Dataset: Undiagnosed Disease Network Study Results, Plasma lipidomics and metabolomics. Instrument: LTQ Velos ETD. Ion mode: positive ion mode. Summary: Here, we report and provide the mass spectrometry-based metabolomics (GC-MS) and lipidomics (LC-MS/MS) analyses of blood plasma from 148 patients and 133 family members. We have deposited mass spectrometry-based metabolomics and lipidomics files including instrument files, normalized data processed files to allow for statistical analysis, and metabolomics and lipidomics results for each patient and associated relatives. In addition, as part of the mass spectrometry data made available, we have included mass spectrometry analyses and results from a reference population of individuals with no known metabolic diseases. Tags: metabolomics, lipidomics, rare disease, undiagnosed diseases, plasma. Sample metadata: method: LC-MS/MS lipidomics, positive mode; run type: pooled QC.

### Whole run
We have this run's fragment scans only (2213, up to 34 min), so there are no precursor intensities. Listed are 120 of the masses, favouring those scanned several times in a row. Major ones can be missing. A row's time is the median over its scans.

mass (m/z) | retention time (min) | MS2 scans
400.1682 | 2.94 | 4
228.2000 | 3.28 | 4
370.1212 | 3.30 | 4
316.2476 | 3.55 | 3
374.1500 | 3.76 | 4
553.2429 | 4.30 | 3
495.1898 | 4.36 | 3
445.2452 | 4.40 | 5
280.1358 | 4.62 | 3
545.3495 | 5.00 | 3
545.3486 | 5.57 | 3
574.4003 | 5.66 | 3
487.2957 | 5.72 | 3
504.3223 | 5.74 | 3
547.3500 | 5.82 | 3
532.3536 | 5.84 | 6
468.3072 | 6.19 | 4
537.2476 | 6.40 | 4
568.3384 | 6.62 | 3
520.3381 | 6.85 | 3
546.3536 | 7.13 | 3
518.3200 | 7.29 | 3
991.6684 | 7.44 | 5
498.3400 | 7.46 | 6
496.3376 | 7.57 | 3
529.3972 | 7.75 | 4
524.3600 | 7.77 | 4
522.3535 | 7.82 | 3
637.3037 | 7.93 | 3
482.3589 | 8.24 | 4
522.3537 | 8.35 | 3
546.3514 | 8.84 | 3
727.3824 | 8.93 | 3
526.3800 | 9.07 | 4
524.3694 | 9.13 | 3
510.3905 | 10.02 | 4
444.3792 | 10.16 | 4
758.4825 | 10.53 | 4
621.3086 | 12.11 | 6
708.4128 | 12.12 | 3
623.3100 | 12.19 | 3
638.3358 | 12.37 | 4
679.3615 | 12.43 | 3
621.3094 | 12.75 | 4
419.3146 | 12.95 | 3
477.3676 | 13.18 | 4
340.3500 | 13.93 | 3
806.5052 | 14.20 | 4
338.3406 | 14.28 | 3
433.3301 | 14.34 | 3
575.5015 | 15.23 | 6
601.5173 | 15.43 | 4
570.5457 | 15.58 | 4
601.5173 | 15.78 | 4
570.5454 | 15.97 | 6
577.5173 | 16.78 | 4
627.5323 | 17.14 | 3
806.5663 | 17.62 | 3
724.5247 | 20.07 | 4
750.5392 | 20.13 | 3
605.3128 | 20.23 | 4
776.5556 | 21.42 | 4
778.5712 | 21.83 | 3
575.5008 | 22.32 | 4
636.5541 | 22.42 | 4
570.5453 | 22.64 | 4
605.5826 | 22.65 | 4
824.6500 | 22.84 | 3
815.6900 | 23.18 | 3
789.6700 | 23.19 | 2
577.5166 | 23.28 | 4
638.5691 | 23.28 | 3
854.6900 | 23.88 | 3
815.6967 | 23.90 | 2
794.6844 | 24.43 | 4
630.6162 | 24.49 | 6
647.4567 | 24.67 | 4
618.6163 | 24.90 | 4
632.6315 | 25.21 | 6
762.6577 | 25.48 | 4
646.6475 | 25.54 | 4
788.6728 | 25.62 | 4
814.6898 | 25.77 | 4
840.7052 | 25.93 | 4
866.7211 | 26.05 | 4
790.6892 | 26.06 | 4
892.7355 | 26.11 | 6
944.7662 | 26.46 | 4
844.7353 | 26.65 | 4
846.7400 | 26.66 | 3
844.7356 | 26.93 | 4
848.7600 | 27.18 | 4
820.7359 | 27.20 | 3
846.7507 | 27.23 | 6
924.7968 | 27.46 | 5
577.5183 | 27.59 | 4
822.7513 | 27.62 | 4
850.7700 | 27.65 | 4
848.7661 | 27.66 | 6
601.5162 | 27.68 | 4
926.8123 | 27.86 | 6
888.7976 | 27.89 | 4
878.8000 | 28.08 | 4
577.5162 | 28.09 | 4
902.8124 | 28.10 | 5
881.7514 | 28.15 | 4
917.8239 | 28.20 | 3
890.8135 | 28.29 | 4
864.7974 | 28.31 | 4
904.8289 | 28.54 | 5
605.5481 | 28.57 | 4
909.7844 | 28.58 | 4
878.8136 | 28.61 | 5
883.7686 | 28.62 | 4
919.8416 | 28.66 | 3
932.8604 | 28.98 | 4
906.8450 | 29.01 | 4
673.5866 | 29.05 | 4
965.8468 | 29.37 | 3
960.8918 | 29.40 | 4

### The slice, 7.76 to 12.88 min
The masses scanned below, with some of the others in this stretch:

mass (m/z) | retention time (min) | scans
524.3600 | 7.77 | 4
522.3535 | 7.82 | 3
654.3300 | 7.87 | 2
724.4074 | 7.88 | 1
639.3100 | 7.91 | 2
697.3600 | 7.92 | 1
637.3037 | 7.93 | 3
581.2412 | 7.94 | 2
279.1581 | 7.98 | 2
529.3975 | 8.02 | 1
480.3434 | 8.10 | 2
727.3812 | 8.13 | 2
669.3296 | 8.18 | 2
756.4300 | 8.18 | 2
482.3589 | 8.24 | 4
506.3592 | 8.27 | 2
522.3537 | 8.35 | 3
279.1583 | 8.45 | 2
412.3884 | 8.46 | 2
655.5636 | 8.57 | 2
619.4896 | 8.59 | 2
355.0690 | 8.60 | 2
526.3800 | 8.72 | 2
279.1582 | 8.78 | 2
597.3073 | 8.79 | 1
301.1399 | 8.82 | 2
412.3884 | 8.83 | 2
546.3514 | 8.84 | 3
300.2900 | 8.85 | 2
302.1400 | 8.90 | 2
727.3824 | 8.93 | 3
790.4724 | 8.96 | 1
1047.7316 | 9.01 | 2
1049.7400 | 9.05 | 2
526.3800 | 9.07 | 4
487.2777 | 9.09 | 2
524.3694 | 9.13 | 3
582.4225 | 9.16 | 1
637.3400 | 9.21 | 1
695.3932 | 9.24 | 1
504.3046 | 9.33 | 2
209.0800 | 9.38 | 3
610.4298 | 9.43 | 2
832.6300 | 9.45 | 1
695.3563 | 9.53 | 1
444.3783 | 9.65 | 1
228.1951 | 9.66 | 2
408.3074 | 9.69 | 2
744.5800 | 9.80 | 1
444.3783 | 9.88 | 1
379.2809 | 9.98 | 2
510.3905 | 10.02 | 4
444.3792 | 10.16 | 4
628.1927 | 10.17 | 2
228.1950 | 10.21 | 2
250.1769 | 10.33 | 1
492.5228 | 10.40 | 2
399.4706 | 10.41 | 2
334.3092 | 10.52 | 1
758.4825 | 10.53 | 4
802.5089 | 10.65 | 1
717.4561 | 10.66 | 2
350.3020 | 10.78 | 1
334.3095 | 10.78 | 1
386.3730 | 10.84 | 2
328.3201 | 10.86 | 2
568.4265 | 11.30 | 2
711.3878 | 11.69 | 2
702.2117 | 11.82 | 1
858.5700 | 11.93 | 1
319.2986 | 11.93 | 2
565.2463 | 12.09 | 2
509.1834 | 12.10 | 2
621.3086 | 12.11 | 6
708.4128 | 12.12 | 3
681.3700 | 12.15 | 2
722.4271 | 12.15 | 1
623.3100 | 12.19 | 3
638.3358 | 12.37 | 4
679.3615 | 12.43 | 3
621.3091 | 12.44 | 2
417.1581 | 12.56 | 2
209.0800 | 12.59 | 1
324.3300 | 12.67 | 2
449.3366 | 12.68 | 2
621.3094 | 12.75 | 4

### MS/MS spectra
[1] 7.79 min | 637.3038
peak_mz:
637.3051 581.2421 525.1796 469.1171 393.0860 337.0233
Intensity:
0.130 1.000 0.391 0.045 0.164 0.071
Ion formula probably C33H51O8P2+. Another ion of the same compound would help confirm this.
Peaks: 337.0233 = C11H15O8P2+ | 393.0860 = C15H23O8P2+ | 469.1171 = C21H27O8P2+ | 525.1796 = C25H35O8P2+ | 581.2421 = C29H43O8P2+ loss of C4H8 | 637.3051 = C33H51O8P2+ (precursor)

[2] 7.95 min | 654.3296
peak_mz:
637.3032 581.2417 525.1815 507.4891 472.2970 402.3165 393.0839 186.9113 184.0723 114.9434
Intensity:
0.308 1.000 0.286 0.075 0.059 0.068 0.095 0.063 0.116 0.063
Ion formula probably C33H54NO8P2+.
Ranked candidates for C33H50O8P2 [M+NH4]+: CC(C)(C)c1ccc(OP2(=O)OCC3(CO2)COP(=O)(Oc2ccc(C(C)(C)C)cc2C(C)(C)C)OC3)c(C(C)(C)C)c1, p=0.33 | something else, p=0.67
Peaks: 184.0723 = C5H15NO4P+ | 393.0839 = C15H23O8P2+ | 472.2970 = C28H43NO3P+ | 581.2417 = C29H43O8P2+ loss of C4H11N | 637.3032 = C33H51O8P2+ loss of NH3

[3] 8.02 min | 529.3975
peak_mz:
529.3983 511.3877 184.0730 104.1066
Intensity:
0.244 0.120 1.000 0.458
Precursor loses H2O to 511.3877. Ranked ion formulas (unconfirmed): C32H53N2O4+, score 0.80; C25H58N2O7P+, score 0.18. The first would be C32H52N2O4 as [M+H]+. If C32H53N2O4+: fragments: 511.3877 C32H51N2O3+, 104.1066 C5H14NO+.

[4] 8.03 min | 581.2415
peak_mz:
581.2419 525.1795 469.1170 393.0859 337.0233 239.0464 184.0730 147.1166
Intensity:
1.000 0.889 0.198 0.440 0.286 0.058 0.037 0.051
Precursor loses C4H8 to 525.1795. Fragments with one fitting formula: 147.1166 C11H15+.

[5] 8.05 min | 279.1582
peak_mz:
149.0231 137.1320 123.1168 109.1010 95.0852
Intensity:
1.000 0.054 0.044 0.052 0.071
[M+H]+ of C16H22O4; a weak lead is Dibutyl phthalate, CCCCOC(=O)c1ccccc1C(=O)OCCCC or something close to it. Class: Benzene and substituted derivatives.
Peaks: 95.0852 = C7H11+ | 109.1010 = C8H13+ | 123.1168 = C9H15+ | 137.1320 = C10H17+ | 149.0231 = C8H5O3+

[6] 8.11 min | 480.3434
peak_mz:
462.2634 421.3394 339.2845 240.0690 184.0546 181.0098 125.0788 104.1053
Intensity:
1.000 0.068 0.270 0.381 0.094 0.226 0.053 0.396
Ion formula probably C24H51NO6P+.

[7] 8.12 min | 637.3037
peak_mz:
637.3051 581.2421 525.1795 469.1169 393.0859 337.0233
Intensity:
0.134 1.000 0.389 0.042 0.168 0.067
Ion formula probably C33H51O8P2+. Another ion of the same compound would help confirm this.
Peaks: 337.0233 = C11H15O8P2+ | 393.0859 = C15H23O8P2+ | 469.1169 = C21H27O8P2+ | 525.1795 = C25H35O8P2+ | 581.2421 = C29H43O8P2+ loss of C4H8 | 637.3051 = C33H51O8P2+ (precursor)

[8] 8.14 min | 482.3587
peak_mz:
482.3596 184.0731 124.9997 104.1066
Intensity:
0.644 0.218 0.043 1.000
Probably LPC O-16:0, C24H52NO6P, as [M+H]+.
Peaks: 104.1066 = C5H14NO+ | 124.9997 = C2H6O4P+ | 184.0731 = C5H15NO4P+ | 482.3596 = C24H53NO6P+ (precursor)

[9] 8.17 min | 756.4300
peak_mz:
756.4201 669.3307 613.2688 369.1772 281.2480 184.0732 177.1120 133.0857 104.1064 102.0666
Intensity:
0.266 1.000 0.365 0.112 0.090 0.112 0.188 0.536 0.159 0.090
Fragments with one fitting formula: 133.0857 C6H13O3+, 104.1064 C5H14NO+. Possible markers: 133.0857 (polyethylene glycol unit), 104.1064 (choline).

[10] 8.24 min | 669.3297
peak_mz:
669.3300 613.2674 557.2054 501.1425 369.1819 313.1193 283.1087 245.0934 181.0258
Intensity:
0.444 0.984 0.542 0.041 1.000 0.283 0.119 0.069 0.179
Precursor loses C4H8 to 613.2674. Ranked ion formulas (unconfirmed): C41H46N2NaO5+, score 0.11.

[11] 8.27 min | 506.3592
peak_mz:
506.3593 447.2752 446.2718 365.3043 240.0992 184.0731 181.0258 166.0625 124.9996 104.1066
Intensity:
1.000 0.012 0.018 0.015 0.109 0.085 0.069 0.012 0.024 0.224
Lipid LPC O-18:2 (C26H52NO6P, [M+H]+); chains and positions are not fixed.
Peaks: 104.1066 = C5H14NO+ | 124.9996 = C2H6O4P+ | 166.0625 = C5H13NO3P+ | 181.0258 = C5H10O5P+ | 184.0731 = C5H15NO4P+ | 240.0992 = C8H19NO5P+ | 365.3043 = C23H41O3+ | 506.3593 = C26H53NO6P+ (precursor)

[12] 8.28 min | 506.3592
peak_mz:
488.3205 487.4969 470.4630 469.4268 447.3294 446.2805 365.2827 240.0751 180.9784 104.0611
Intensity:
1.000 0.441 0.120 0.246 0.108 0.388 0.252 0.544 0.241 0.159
The ion is C26H53NO6P+. A better scan would help confirm this.

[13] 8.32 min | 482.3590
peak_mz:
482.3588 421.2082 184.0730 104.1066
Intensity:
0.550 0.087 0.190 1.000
Probably LPC O-16:0, C24H52NO6P, as [M+H]+.
Peaks: 104.1066 = C5H14NO+ | 184.0730 = C5H15NO4P+ | 482.3588 = C24H53NO6P+ (precursor)

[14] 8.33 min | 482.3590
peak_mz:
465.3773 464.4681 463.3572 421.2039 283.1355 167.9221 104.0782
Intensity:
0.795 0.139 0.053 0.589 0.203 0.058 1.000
The ion is C24H53NO6P+. A better scan would help confirm this. Some main peaks are unassigned, so the spectrum may be mixed.

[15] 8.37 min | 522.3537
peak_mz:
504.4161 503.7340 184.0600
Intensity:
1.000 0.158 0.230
Ion formula probably C26H53NO7P+. Some main peaks are unassigned, so the spectrum may be mixed.

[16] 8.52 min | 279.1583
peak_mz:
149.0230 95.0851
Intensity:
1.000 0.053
[M+H]+ of C16H22O4; a weak lead is Dibutyl phthalate, CCCCOC(=O)c1ccccc1C(=O)OCCCC or something close to it. Class: Benzene and substituted derivatives.
Peaks: 95.0851 = C7H11+ | 149.0230 = C8H5O3+

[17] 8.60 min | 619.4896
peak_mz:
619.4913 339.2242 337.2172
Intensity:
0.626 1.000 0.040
Ion formula probably C36H68NaO6+. A better scan would help confirm this. Some main peaks are unassigned, so the spectrum may be mixed.

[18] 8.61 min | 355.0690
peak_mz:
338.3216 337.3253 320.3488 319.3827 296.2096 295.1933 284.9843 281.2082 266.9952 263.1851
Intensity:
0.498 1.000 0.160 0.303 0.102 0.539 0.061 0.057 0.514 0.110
Likely siloxane background ion. A better scan would help confirm this.

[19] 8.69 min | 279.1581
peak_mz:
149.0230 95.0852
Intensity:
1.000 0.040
[M+H]+ of C16H22O4; a weak lead is Dibutyl phthalate, CCCCOC(=O)c1ccccc1C(=O)OCCCC or something close to it. Class: Benzene and substituted derivatives.
Peaks: 95.0852 = C7H11+ | 149.0230 = C8H5O3+

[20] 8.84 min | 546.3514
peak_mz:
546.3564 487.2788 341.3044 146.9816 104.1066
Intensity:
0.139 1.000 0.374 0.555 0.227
A weak lead: LPC 18:0, C26H54NO7P, [M+Na]+.
Peaks: 104.1066 = C5H14NO+ | 146.9816 = C2H5NaO4P+ | 341.3044 = C21H41O3+ | 487.2788 = C23H45NaO7P+ loss of C3H9N | 546.3564 = C26H54NNaO7P+ (precursor)

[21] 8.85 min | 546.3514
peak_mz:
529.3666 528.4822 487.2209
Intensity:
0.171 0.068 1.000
Ion formula probably C26H54NNaO7P+. Some main peaks are unassigned, so the spectrum may be mixed.

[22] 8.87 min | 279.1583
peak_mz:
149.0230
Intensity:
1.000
[M+H]+ of C16H22O4; a weak lead is Dibutyl phthalate, CCCCOC(=O)c1ccccc1C(=O)OCCCC or something close to it.
Peaks: 149.0230 = C8H5O3+

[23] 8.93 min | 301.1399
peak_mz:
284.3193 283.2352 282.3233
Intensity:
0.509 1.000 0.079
Ion formula probably C16H22NaO4+. A better scan would help confirm this. Some main peaks are unassigned, so the spectrum may be mixed.

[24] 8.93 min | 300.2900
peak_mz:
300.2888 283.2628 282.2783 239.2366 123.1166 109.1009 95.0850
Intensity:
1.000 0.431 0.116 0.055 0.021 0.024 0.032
Likely Palmitoylethanolamide, CCCCCCCCCCCCCCCC(=O)NCCO or a close isomer (C18H37NO2, [M+H]+). Class: Organonitrogen compounds.
Peaks: 95.0850 = C7H11+ | 109.1009 = C8H13+ | 123.1166 = C9H15+ | 239.2366 = C16H31O+ loss of C2H7NO | 282.2783 = C18H36NO+ loss of H2O | 283.2628 = C18H35O2+ loss of NH3 | 300.2888 = C18H38NO2+ (precursor)

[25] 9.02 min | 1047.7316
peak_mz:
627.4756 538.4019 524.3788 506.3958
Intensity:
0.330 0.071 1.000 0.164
The ion is C52H109N2O14P2+. A better scan would help confirm this. Some main peaks are unassigned, so the spectrum may be mixed.

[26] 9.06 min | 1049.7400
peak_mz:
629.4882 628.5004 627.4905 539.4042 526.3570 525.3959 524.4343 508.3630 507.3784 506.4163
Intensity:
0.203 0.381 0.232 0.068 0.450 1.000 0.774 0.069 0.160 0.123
Ion formula probably C52H109N2O14P2+. The selected precursor is its M+2 isotope peak.

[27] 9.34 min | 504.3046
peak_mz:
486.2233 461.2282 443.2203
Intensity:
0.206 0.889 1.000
Ion formula probably C23H48NNaO7P+. A better scan would help confirm this. Some main peaks are unassigned, so the spectrum may be mixed.

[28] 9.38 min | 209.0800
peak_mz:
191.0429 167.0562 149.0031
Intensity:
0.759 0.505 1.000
Ion formula probably C11H13O4+. Some main peaks are unassigned, so the spectrum may be mixed.

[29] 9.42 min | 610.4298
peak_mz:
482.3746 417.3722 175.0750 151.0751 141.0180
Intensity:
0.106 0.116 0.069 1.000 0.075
Ion C34H60NO8+, likely [M+NH4]+ of C34H56O8; structure open. Class: Prenol lipids.
Ranked candidates for C34H56O8 [M+NH4]+: Cc1c(OC2OC(C(=O)O)C(O)C(O)C2O)cc2c(c1C)OC(C)(CCCC(C)CCCC(C)CCCC(C)C)CC2 (in silico), p=0.18 | Cc1cc(OC2OC(C(=O)O)C(O)C(O)C2O)c(C)c2c1OC(C)(CCCC(C)CCCC(C)CCCC(C)C)CC2 (in silico), p=0.03 | something else, p=0.79
Peaks: 141.0180 = C6H5O4+ | 151.0751 = C9H11O2+ | 175.0750 = C11H11O2+ | 417.3722 = C28H49O2+ | 482.3746 = C32H50O3+•

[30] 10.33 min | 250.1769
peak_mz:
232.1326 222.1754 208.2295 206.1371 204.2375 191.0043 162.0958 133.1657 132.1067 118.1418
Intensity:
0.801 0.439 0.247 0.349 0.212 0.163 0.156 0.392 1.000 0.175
Ion formula probably C13H25NNaO2+. Another ion of the same compound would help confirm this. Some main peaks are unassigned, so the spectrum may be mixed.

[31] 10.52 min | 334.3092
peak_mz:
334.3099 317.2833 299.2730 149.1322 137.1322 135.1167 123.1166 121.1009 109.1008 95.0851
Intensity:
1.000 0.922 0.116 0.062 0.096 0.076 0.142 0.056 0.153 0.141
The ion is C22H40NO+.
Peaks: 95.0851 = C7H11+ | 109.1008 = C8H13+ | 121.1009 = C9H13+ | 123.1166 = C9H15+ | 135.1167 = C10H15+ | 137.1322 = C10H17+ | 149.1322 = C11H17+ | 299.2730 = C22H35+ loss of H2O + NH3 | 317.2833 = C22H37O+ loss of NH3 | 334.3099 = C22H40NO+ (precursor)

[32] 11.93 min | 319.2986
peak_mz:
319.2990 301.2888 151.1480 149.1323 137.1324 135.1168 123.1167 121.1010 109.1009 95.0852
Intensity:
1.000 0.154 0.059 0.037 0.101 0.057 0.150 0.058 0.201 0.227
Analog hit: FA 18:2 | [M+H-H2O]+ | delta +56.0626 | +C4H8. That gives C22H39O+. Reads as C4H8 more (longer chain). Treat the relationship as a lead only.
Peaks: 95.0852 = C7H11+ | 109.1009 = C8H13+ | 121.1010 = C9H13+ | 123.1167 = C9H15+ | 135.1168 = C10H15+ | 137.1324 = C10H17+ | 149.1323 = C11H17+ | 151.1480 = C11H19+ | 301.2888 = C22H37+ loss of H2O | 319.2990 = C22H39O+ (precursor)

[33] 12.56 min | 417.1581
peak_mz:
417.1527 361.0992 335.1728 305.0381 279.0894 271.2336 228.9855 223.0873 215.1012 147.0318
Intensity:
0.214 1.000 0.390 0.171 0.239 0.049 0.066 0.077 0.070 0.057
Ion formula probably C19H31O6P2+. A better scan would help confirm this.

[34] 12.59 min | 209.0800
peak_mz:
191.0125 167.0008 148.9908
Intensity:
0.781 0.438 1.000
Likely calcium adduct ion: CaC5H17N2O4+. A better scan would help confirm this.

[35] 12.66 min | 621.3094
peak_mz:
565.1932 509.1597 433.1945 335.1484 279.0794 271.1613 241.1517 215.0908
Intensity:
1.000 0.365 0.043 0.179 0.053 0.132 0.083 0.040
The ion is C33H51O7P2+. A better scan would help confirm this. Some main peaks are unassigned, so the spectrum may be mixed.

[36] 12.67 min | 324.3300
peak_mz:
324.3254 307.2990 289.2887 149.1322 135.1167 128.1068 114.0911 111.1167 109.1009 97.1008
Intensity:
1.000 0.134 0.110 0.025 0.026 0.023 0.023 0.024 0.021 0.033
Fragments with one fitting formula: 114.0911 C6H12NO+, 111.1167 C8H15+, 109.1009 C8H13+, 97.1008 C7H13+.

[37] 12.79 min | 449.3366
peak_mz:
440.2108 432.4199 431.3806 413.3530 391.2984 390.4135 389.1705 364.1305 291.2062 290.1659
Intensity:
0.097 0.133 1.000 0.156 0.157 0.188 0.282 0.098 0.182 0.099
Ion formula probably C26H45N2O4+. A better scan would help confirm this. Some main peaks are unassigned, so the spectrum may be mixed.

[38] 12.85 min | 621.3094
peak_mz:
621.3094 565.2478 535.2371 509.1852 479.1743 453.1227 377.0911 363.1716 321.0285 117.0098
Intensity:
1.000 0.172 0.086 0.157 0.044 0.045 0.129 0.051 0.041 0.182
Ion C33H51O7P2+, likely [M+H]+ of C33H50O7P2; structure open. A better scan would help confirm this.
Ranked candidates for C33H50O7P2 [M+H]+: CC(C)(C)c1ccc(OP2OCC3(CO2)COP(=O)(Oc2ccc(C(C)(C)C)cc2C(C)(C)C)OC3)c(C(C)(C)C)c1, p=0.29 | CC(C)(C)c1ccc(OP2(=O)OCC3(CO2)COP(=O)(c2ccc(C(C)(C)C)cc2C(C)(C)C)OC3)c(C(C)(C)C)c1 (in silico), p=0.03 | something else, p=0.68
Peaks: 321.0285 = C11H15O7P2+ | 363.1716 = C20H28O4P+ | 377.0911 = C15H23O7P2+ | 453.1227 = C21H27O7P2+ | 479.1743 = C24H33O6P2+ | 509.1852 = C25H35O7P2+ | 535.2371 = C28H41O6P2+ loss of C5H10O | 565.2478 = C29H43O7P2+ loss of C4H8 | 621.3094 = C33H51O7P2+ (precursor)

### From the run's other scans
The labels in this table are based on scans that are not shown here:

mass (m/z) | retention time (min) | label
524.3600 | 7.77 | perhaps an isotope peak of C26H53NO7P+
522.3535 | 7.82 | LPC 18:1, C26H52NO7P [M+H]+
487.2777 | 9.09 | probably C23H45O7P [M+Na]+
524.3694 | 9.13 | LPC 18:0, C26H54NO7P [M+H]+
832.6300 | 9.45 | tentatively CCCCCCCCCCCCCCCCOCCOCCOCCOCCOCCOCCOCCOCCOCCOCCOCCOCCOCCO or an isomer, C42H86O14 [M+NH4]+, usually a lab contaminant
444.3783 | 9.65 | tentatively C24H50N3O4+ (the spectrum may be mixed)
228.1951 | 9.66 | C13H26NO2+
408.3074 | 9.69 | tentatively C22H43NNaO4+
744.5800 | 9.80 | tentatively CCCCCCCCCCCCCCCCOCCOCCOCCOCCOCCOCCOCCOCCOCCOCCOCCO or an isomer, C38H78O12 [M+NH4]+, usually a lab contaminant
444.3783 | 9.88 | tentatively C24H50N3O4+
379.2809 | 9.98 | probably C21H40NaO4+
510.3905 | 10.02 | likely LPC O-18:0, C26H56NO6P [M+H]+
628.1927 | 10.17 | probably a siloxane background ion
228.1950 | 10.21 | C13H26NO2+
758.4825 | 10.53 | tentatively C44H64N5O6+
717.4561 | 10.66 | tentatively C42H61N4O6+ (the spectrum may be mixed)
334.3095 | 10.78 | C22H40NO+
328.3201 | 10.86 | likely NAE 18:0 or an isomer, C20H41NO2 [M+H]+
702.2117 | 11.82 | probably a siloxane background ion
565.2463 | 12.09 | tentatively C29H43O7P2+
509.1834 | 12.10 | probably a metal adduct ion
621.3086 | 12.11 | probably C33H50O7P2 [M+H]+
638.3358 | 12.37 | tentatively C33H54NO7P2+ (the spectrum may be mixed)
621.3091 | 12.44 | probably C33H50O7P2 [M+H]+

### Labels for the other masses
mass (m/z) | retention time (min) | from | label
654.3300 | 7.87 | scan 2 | tentatively C33H54NO8P2+
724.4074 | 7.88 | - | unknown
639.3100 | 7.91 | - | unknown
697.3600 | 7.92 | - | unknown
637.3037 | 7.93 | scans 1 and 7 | tentatively C33H51O8P2+
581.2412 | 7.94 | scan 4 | unknown
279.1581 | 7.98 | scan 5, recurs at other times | tentatively Dibutyl phthalate or an isomer, C16H22O4 [M+H]+, usually a lab contaminant (perhaps background, or a peak's tail)
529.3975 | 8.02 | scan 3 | unknown
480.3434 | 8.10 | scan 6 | tentatively C24H51NO6P+
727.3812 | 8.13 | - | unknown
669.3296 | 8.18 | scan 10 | unknown
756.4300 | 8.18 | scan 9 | unknown
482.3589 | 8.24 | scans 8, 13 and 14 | likely LPC O-16:0, C24H52NO6P [M+H]+
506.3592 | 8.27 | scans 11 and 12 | LPC O-18:2, C26H52NO6P [M+H]+
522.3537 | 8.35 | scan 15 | tentatively C26H53NO7P+ (the spectrum may be mixed)
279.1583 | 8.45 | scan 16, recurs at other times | tentatively Dibutyl phthalate or an isomer, C16H22O4 [M+H]+, usually a lab contaminant (perhaps background, or a peak's tail)
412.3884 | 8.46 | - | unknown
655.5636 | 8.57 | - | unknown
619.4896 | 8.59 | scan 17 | tentatively C36H68NaO6+ (the spectrum may be mixed)
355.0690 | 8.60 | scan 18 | probably a siloxane background ion
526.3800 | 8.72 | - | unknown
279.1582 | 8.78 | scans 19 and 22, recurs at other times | tentatively Dibutyl phthalate or an isomer, C16H22O4 [M+H]+, usually a lab contaminant (perhaps background, or a peak's tail)
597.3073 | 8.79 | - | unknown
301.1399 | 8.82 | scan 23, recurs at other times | tentatively C16H22NaO4+ (the spectrum may be mixed) (perhaps background, or a peak's tail)
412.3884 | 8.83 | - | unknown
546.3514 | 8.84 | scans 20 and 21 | tentatively LPC 18:0, C26H54NO7P [M+Na]+
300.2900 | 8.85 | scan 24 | likely Palmitoylethanolamide or an isomer, C18H37NO2 [M+H]+
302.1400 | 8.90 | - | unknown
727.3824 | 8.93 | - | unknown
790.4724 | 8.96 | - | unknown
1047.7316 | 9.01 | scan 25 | probably C52H109N2O14P2+ (the spectrum may be mixed)
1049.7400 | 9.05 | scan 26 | perhaps an isotope peak of C52H109N2O14P2+
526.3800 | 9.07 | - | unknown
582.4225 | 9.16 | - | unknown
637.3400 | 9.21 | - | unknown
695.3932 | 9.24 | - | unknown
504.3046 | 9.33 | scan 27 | tentatively C23H48NNaO7P+ (the spectrum may be mixed)
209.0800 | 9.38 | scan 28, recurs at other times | tentatively C11H13O4+ (the spectrum may be mixed) (perhaps background, or a peak's tail)
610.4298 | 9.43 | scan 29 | probably C34H56O8 [M+NH4]+
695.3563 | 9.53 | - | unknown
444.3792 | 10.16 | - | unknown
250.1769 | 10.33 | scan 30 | tentatively C13H25NNaO2+ (the spectrum may be mixed)
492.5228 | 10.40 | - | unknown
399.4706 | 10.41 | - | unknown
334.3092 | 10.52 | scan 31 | C22H40NO+
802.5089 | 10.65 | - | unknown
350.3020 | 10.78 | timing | probably [M+Na]+ of the molecule that gives 328.3201 (likely NAE 18:0 or an isomer)
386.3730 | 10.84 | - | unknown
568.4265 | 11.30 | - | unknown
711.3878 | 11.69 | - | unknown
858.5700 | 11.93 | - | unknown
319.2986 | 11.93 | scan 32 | C22H39O+
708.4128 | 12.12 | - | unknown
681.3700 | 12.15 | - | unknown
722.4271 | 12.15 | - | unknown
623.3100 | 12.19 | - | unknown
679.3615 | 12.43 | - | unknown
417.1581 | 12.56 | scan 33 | tentatively C19H31O6P2+
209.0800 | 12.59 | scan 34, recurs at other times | probably a calcium adduct ion (perhaps background, or a peak's tail)
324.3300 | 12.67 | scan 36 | unknown
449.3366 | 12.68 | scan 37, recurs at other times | tentatively C26H45N2O4+ (the spectrum may be mixed) (perhaps background, or a peak's tail)
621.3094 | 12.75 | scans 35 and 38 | probably C33H50O7P2 [M+H]+

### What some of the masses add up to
- At 10.86 min, 2 masses probably come from one molecule, likely NAE 18:0 or an isomer (C20H41NO2): 328.3201 [M+H]+ and 350.3020 [M+Na]+.